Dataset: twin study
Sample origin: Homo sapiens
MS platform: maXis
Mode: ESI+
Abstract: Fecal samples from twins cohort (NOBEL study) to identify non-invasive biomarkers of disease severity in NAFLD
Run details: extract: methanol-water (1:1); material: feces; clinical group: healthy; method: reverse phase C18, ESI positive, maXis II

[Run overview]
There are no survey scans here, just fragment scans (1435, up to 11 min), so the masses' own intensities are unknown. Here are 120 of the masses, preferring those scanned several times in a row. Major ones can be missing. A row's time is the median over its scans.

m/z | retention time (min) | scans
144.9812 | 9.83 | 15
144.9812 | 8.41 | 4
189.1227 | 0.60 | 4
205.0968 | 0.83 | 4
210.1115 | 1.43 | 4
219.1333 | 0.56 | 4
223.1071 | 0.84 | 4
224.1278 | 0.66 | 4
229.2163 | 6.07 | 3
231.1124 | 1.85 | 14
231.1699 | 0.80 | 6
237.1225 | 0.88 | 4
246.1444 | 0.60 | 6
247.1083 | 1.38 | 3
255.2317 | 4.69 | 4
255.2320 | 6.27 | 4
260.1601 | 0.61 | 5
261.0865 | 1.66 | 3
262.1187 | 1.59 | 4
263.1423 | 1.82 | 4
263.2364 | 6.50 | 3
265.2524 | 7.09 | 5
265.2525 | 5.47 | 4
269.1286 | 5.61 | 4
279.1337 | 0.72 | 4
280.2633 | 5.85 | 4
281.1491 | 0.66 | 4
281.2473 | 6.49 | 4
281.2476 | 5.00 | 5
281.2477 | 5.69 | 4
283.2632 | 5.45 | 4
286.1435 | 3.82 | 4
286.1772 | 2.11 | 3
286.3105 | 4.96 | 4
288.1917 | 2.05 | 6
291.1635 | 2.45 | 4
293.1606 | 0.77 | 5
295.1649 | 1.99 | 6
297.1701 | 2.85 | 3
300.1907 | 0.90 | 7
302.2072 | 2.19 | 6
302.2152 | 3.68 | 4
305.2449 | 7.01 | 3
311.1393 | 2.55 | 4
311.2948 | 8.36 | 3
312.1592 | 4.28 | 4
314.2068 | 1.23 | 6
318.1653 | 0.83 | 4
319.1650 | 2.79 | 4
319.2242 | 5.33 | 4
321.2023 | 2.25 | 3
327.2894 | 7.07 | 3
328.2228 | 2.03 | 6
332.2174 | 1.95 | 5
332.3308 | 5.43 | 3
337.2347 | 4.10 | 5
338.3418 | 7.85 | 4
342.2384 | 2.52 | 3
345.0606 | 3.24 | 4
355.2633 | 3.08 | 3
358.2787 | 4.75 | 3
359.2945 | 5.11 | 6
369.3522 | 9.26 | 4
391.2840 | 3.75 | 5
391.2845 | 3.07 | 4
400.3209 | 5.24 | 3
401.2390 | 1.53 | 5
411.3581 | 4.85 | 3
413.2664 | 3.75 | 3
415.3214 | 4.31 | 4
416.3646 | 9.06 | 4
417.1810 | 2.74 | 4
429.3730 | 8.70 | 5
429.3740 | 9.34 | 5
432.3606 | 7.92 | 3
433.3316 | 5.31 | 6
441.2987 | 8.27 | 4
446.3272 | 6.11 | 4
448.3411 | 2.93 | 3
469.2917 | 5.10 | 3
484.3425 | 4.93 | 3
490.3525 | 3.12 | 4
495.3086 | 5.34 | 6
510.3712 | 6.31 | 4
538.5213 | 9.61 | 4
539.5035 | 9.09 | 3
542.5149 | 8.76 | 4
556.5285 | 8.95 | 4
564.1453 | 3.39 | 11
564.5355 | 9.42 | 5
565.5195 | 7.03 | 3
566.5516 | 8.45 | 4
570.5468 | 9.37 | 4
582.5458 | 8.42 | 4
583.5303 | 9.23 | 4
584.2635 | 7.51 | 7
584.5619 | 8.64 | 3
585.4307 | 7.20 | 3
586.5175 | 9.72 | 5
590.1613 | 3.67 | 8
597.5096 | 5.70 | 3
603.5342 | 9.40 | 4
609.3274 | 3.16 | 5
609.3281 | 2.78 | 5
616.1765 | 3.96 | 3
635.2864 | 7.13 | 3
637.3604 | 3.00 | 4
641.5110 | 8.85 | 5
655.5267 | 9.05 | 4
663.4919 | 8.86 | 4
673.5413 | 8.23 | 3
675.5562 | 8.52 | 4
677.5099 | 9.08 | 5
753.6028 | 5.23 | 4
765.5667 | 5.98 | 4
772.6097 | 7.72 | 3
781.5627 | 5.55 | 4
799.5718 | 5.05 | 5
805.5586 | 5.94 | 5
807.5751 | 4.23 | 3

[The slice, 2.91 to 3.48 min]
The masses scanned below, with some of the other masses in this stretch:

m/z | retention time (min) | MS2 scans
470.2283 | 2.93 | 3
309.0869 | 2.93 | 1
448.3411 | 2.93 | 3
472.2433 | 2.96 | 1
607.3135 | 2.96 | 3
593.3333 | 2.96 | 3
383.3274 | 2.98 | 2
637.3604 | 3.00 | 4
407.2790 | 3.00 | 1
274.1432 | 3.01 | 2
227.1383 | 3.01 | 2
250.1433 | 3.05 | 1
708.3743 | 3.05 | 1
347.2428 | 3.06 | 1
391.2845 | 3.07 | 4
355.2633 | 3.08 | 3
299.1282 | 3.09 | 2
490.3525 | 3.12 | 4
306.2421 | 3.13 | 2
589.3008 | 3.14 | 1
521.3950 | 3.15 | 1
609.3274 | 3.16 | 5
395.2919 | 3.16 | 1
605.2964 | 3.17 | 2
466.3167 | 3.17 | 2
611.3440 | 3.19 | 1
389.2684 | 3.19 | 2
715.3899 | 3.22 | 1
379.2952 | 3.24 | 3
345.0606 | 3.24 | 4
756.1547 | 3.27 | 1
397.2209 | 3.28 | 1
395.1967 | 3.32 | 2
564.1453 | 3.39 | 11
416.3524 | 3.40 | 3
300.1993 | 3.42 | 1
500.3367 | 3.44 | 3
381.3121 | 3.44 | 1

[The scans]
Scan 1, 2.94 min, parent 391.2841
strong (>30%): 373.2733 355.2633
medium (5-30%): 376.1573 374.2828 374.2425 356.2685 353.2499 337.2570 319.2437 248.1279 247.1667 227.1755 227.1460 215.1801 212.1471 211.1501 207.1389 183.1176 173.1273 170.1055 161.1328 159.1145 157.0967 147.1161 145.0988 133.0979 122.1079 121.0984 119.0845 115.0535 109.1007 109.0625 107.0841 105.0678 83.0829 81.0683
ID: Composition C24H39O4+; not identified further. Likely class: Steroids and steroid derivatives.
Assigned peaks:
- 107.0841 = C8H11+
- 109.1007 = C8H13+
- 115.0535 = C9H7+
- 119.0845 = C9H11+
- 147.1161 = C11H15+
- 161.1328 = C12H17+
- 355.2633 = C24H35O2+ (loss of 2 H2O)
- 373.2733 = C24H37O3+ (loss of H2O)

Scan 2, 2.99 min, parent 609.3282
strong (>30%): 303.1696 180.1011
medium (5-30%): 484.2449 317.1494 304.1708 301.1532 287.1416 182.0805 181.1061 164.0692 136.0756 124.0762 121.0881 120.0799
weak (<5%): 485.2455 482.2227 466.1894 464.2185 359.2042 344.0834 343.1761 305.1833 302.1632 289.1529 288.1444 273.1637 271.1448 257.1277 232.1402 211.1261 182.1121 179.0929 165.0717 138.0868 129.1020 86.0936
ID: Ion C33H45N4O7+, likely [M+H]+ of C33H44N4O7; structure open. Likely class: Tetrapyrroles and derivatives.
Assigned peaks:
- 120.0799 = C8H10N+
- 124.0762 = C7H10NO+
- 136.0756 = C8H10NO+
- 164.0692 = C9H10NO2+
- 180.1011 = C10H14NO2+
- 182.0805 = C9H12NO3+
- 287.1416 = C21H19O+
- 301.1532 = C17H21N2O3+
- 303.1696 = C17H23N2O3+
- 317.1494 = C17H21N2O4+
- 464.2185 = C31H30NO3+
- 484.2449 = C31H34NO4+

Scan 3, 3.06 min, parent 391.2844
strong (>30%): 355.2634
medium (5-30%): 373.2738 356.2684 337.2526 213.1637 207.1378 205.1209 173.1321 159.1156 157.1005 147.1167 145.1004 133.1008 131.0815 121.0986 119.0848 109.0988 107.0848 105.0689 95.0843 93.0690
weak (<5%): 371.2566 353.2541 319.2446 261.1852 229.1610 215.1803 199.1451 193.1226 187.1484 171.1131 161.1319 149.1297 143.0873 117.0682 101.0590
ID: Composition C24H39O4+; not identified further.
Assigned peaks:
- 93.0690 = C7H9+
- 95.0843 = C7H11+
- 105.0689 = C8H9+
- 107.0848 = C8H11+
- 119.0848 = C9H11+
- 133.1008 = C10H13+
- 145.1004 = C11H13+
- 147.1167 = C11H15+
- 157.1005 = C12H13+
- 159.1156 = C12H15+
- 161.1319 = C12H17+
- 173.1321 = C13H17+
- 193.1226 = C12H17O2+
- 205.1209 = C13H17O2+
- 207.1378 = C13H19O2+
- 213.1637 = C16H21+
- 337.2526 = C24H33O+ (loss of 3 H2O)
- 355.2634 = C24H35O2+ (loss of 2 H2O)
- 373.2738 = C24H37O3+ (loss of H2O)

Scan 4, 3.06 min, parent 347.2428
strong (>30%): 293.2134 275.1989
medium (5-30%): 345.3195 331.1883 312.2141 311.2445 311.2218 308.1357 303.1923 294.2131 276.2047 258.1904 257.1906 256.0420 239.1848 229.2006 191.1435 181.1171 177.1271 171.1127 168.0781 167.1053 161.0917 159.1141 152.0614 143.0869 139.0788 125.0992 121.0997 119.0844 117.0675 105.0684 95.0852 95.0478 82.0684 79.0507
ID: Tentative composition C18H35O6+.

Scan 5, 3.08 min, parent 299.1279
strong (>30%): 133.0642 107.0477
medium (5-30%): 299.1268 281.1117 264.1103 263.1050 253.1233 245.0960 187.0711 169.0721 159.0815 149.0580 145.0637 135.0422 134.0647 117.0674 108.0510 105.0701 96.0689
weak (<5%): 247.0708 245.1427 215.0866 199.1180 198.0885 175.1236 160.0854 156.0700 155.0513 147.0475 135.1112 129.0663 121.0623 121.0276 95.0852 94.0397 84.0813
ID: Composition C18H19O4+; not identified further. This scan alone may not settle the call.

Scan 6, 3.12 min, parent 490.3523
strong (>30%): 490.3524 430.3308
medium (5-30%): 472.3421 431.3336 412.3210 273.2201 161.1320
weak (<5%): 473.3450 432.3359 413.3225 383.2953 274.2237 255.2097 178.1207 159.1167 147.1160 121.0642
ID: Ion C29H48NO5+, likely [M+H]+ of C29H47NO5; structure open. Likely class: Steroids and steroid derivatives.
Assigned peaks:
- 121.0642 = C8H9O+
- 161.1320 = C12H17+
- 255.2097 = C19H27+
- 273.2201 = C19H29O+
- 412.3210 = C27H42NO2+ (loss of C2H6O3)
- 430.3308 = C27H44NO3+ (loss of C2H4O2)
- 472.3421 = C29H46NO4+ (loss of H2O)
- 490.3524 = C29H48NO5+ precursor
Chance of each structure for C29H47NO5 [M+H]+:
- CC(=O)OC1CC(CO)CNC12OC1CC3C4CCC5CC(O)CCC5(C)C4CCC3(C)C1C2C (in silico) (0.15)
- CC(=O)OC1CCC2(C)C(CCC3C2CCC2(C)C3CC3OC4(NCC(CO)CC4O)C(C)C32)C1 (in silico) (0.03)
- something else (0.82)

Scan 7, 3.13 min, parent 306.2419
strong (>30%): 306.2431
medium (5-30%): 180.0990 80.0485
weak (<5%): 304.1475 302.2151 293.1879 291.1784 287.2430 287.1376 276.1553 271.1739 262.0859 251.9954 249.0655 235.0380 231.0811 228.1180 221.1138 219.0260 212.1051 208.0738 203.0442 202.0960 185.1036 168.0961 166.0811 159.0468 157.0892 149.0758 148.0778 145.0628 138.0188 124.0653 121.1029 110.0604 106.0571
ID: Tentative composition C19H32NO2+.

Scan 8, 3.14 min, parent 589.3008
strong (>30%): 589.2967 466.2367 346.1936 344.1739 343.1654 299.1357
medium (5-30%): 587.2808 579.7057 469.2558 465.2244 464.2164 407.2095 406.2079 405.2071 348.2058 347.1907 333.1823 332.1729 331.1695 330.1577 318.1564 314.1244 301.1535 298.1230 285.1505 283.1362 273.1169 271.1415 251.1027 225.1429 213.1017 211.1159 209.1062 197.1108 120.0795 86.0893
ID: Tentative composition C33H41N4O6+.
Assigned peaks:
- 120.0795 = C8H10N+
- 209.1062 = C14H13N2+
- 213.1017 = C13H13N2O+
- 225.1429 = C8H21N2O5+
- 251.1027 = C12H15N2O4+
- 271.1415 = C13H21NO5+•
- 285.1505 = C21H19N+•
- 299.1357 = C14H21NO6+•
- 301.1535 = C17H21N2O3+
- 314.1244 = C17H18N2O4+•
- 318.1564 = C17H22N2O4+•
- 330.1577 = C21H20N3O+
- 331.1695 = C23H23O2+
- 332.1729 = C18H24N2O4+•
- 343.1654 = C19H23N2O4+
- 344.1739 = C22H22N3O+
- 347.1907 = C14H27N4O6+
- 348.2058 = C22H26N3O+
- 405.2071 = C29H27NO+•
- 406.2079 = C21H30N2O6+•
- 407.2095 = C28H27N2O+
- 464.2164 = C26H30N3O5+
- 465.2244 = C28H33O6+
- 466.2367 = C31H32NO3+
- 469.2558 = C28H37O6+
- 589.2967 = C33H41N4O6+ precursor
Chance of each structure for C33H40N4O6 [M+H]+:
- C=CC1=C(C)C(CC2=NC(=Cc3[nH]c(CC4NC(=O)C(C)=C4CC)c(C)c3CCC(=O)O)C(CCC(=O)O)=C2C)NC1=O (0.22)
- CCC1=C(C)C(=Cc2[nH]c(Cc3[nH]c(C=C4NC(=O)C(C)=C4CC)c(C)c3CCC(=O)O)c(CCC(=O)O)c2C)NC1=O (0.04)
- something else (0.74)

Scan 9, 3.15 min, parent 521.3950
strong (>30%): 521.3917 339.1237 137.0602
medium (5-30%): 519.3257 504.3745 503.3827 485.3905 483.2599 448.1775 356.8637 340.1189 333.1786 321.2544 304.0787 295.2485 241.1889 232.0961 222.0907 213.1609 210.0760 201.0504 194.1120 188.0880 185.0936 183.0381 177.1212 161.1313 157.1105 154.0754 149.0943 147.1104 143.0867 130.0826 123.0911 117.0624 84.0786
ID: Composition C30H53N2O5+; not identified further. This scan alone may not settle the call.

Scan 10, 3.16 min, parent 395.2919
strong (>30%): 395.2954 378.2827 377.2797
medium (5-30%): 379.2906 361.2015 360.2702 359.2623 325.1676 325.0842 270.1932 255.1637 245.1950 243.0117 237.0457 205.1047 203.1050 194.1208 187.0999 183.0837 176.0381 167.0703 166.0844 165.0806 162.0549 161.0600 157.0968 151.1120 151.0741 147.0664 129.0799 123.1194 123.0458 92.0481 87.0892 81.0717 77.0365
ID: Composition C22H39N2O4+; not identified further. This scan alone may not settle the call. Much of the strong signal is not assigned to this ion.

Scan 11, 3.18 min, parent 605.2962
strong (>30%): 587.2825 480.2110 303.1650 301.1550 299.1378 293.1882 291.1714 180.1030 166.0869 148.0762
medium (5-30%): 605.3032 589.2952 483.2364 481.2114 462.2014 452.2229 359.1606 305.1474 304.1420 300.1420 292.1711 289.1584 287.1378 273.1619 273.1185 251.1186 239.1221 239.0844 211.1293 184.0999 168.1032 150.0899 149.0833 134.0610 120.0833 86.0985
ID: Ion C33H41N4O7+, likely [M+H]+ of C33H40N4O7; structure open. Likely class: Tetrapyrroles and derivatives. This scan alone may not settle the call.
Assigned peaks:
- 149.0833 = C9H11NO+•
- 239.0844 = C19H11+
- 239.1221 = C8H19N2O6+
- 273.1185 = C10H17N4O5+
- 273.1619 = C21H21+
- 287.1378 = C16H19N2O3+
- 289.1584 = C21H21O+
- 291.1714 = C19H21N3+•
- 293.1882 = C21H25O+
- 299.1378 = C17H19N2O3+
- 301.1550 = C20H19N3+•
- 303.1650 = C12H23N4O5+
- 304.1420 = C19H18N3O+
- 305.1474 = C16H21N2O4+
- 359.1606 = C22H21N3O2+•
- 452.2229 = C21H32N4O7+•
- 462.2014 = C26H28N3O5+
- 480.2110 = C26H30N3O6+
- 587.2825 = C33H39N4O6+ (loss of H2O)

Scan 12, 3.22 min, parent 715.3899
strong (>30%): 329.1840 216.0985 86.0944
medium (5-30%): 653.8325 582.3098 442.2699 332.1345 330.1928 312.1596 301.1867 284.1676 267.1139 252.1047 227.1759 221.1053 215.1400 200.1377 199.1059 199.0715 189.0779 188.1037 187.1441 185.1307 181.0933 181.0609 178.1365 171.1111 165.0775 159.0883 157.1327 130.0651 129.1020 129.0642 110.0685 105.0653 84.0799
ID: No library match. No formula scored well. Fragments with one fitting formula: 130.0651 C9H8N+, 129.1020 C6H13N2O+, 105.0653 C3H9N2O2+, 84.0799 C5H10N+. Possible markers: 130.0651 (indole methylene).

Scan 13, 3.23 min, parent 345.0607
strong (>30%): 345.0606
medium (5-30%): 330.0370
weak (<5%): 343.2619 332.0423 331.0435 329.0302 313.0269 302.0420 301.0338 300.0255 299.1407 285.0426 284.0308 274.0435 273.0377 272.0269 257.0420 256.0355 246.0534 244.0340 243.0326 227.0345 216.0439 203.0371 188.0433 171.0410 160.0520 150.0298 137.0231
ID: Ion C17H13O8+, likely [M+H]+ of C17H12O8; structure open. Likely class: Flavonoids.
Assigned peaks:
- 137.0231 = C7H5O3+
- 273.0377 = C14H9O6+ (loss of C3H4O2)
- 301.0338 = C15H9O7+ (loss of C2H4O)
- 330.0370 = C16H10O8+•
- 331.0435 = C16H11O8+ (loss of CH2)
- 345.0606 = C17H13O8+ precursor
Chance of each structure for C17H12O8 [M+H]+:
- 5,3',4'-Trihydroxy-3-methoxy-6,7-methylenedioxyflavone, COc1c(-c2ccc(O)c(O)c2)oc2cc3c(c(O)c2c1=O)OCO3 (0.48)
- Wharangin, COc1c(-c2ccc(O)c(O)c2)oc2c3c(cc(O)c2c1=O)OCO3 (0.06)
- something else (0.46)

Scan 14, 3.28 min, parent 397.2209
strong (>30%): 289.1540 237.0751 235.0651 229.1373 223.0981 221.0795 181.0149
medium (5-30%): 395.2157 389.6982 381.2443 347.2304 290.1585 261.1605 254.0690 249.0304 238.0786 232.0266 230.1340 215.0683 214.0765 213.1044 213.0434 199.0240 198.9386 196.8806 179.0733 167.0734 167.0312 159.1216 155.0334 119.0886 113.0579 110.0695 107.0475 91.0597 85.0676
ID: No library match. No formula scored well. Fragments with one fitting formula: 155.0334 C7H7O4+.

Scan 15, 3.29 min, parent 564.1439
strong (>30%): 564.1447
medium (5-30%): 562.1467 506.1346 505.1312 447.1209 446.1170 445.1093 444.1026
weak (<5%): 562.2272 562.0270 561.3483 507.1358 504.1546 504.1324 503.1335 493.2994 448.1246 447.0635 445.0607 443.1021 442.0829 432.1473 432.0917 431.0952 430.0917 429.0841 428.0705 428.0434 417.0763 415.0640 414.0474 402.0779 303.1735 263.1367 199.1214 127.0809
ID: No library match. No formula scored well.

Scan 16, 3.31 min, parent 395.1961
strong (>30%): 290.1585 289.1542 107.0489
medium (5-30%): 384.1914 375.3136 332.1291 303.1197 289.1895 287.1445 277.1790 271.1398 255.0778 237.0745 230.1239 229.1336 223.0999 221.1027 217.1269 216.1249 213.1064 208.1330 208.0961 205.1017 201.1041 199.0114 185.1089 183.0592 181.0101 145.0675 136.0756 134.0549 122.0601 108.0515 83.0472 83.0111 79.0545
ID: Ion C23H27N2O4+, likely [M+H]+ of C23H26N2O4; structure open.
Assigned peaks:
- 79.0545 = C6H7+
- 107.0489 = C7H7O+
- 122.0601 = C7H8NO+
- 136.0756 = C8H10NO+
- 208.0961 = C11H14NO3+
- 208.1330 = C12H18NO2+
- 229.1336 = C14H17N2O+
- 289.1542 = C16H21N2O3+

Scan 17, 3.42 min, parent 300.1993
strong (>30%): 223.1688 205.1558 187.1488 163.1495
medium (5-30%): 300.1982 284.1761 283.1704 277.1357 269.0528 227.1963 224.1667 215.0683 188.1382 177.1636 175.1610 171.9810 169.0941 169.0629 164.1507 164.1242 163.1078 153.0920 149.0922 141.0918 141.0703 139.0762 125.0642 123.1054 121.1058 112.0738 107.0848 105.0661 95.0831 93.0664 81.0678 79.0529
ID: Tentative composition C16H30NO2S+.

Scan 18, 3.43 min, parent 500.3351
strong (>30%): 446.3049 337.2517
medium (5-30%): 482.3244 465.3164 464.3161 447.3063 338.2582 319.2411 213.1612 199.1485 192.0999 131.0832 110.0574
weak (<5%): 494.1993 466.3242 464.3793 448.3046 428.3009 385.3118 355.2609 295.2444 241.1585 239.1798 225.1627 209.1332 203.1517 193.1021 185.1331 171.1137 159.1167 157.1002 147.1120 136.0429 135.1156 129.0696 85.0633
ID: [M+H]+ of C30H45NO5; a weak lead is CC(CCC(=O)Nc1ccc(O)cc1)C1CCC2C3C(O)CC4CC(O)CCC4(C)C3CC(O)C12C or something close to it.
Assigned peaks:
- 157.1002 = C12H13+
- 225.1627 = C17H21+
- 241.1585 = C17H21O+
- 319.2411 = C24H31+
- 337.2517 = C24H33O+
- 338.2582 = C24H34O+•
- 355.2609 = C24H35O2+
- 446.3049 = C30H40NO2+ (loss of 3 H2O)
- 464.3161 = C30H42NO3+ (loss of 2 H2O)
- 482.3244 = C30H44NO4+ (loss of H2O)
Chance of each structure for C30H45NO5 [M+H]+:
- CC(CCC(=O)Nc1ccc(O)cc1)C1CCC2C3C(O)CC4CC(O)CCC4(C)C3CC(O)C12C (0.18)
- CC(CCC(=O)Nc1ccccc1O)C1CCC2C3C(O)CC4CC(O)CCC4(C)C3CC(O)C12C (in silico) (0.03)
- something else (0.79)

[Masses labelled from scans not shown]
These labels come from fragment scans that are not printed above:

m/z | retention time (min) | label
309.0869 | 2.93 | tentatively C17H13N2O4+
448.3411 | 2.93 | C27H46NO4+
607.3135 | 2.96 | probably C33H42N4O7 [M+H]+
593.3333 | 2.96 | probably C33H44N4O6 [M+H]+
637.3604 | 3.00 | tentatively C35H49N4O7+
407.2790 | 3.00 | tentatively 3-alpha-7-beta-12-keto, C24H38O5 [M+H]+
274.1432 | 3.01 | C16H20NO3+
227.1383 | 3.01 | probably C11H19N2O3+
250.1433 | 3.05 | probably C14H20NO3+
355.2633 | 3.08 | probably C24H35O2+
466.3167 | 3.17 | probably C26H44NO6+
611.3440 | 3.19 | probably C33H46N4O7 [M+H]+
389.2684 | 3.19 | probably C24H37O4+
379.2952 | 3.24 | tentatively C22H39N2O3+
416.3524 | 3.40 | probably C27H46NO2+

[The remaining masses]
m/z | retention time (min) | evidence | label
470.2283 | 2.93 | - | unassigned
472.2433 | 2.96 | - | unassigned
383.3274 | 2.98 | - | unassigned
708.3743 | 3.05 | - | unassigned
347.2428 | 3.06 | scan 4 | tentatively C18H35O6+
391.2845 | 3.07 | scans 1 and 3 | C24H39O4+
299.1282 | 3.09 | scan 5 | probably C18H19O4+
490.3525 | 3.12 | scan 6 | probably C29H47NO5 [M+H]+
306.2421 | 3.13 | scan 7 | tentatively C19H32NO2+
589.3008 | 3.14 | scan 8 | tentatively C33H41N4O6+
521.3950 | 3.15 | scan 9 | probably C30H53N2O5+
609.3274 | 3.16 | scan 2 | probably C33H44N4O7 [M+H]+
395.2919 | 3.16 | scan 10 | probably C22H39N2O4+ (the spectrum may be mixed)
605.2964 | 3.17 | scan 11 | probably C33H40N4O7 [M+H]+
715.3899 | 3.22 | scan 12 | unassigned
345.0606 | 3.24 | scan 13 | probably C17H12O8 [M+H]+
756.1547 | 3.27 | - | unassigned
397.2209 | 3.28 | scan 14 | unassigned
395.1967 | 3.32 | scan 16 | probably C23H26N2O4 [M+H]+
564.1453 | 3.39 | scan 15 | unassigned
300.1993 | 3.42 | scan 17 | tentatively C16H30NO2S+
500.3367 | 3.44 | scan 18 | tentatively CC(CCC(=O)Nc1ccc(O)cc1)C1CCC2C3C(O)CC4CC(O)CCC4(C)C3CC(O)C12C or an isomer, C30H45NO5 [M+H]+
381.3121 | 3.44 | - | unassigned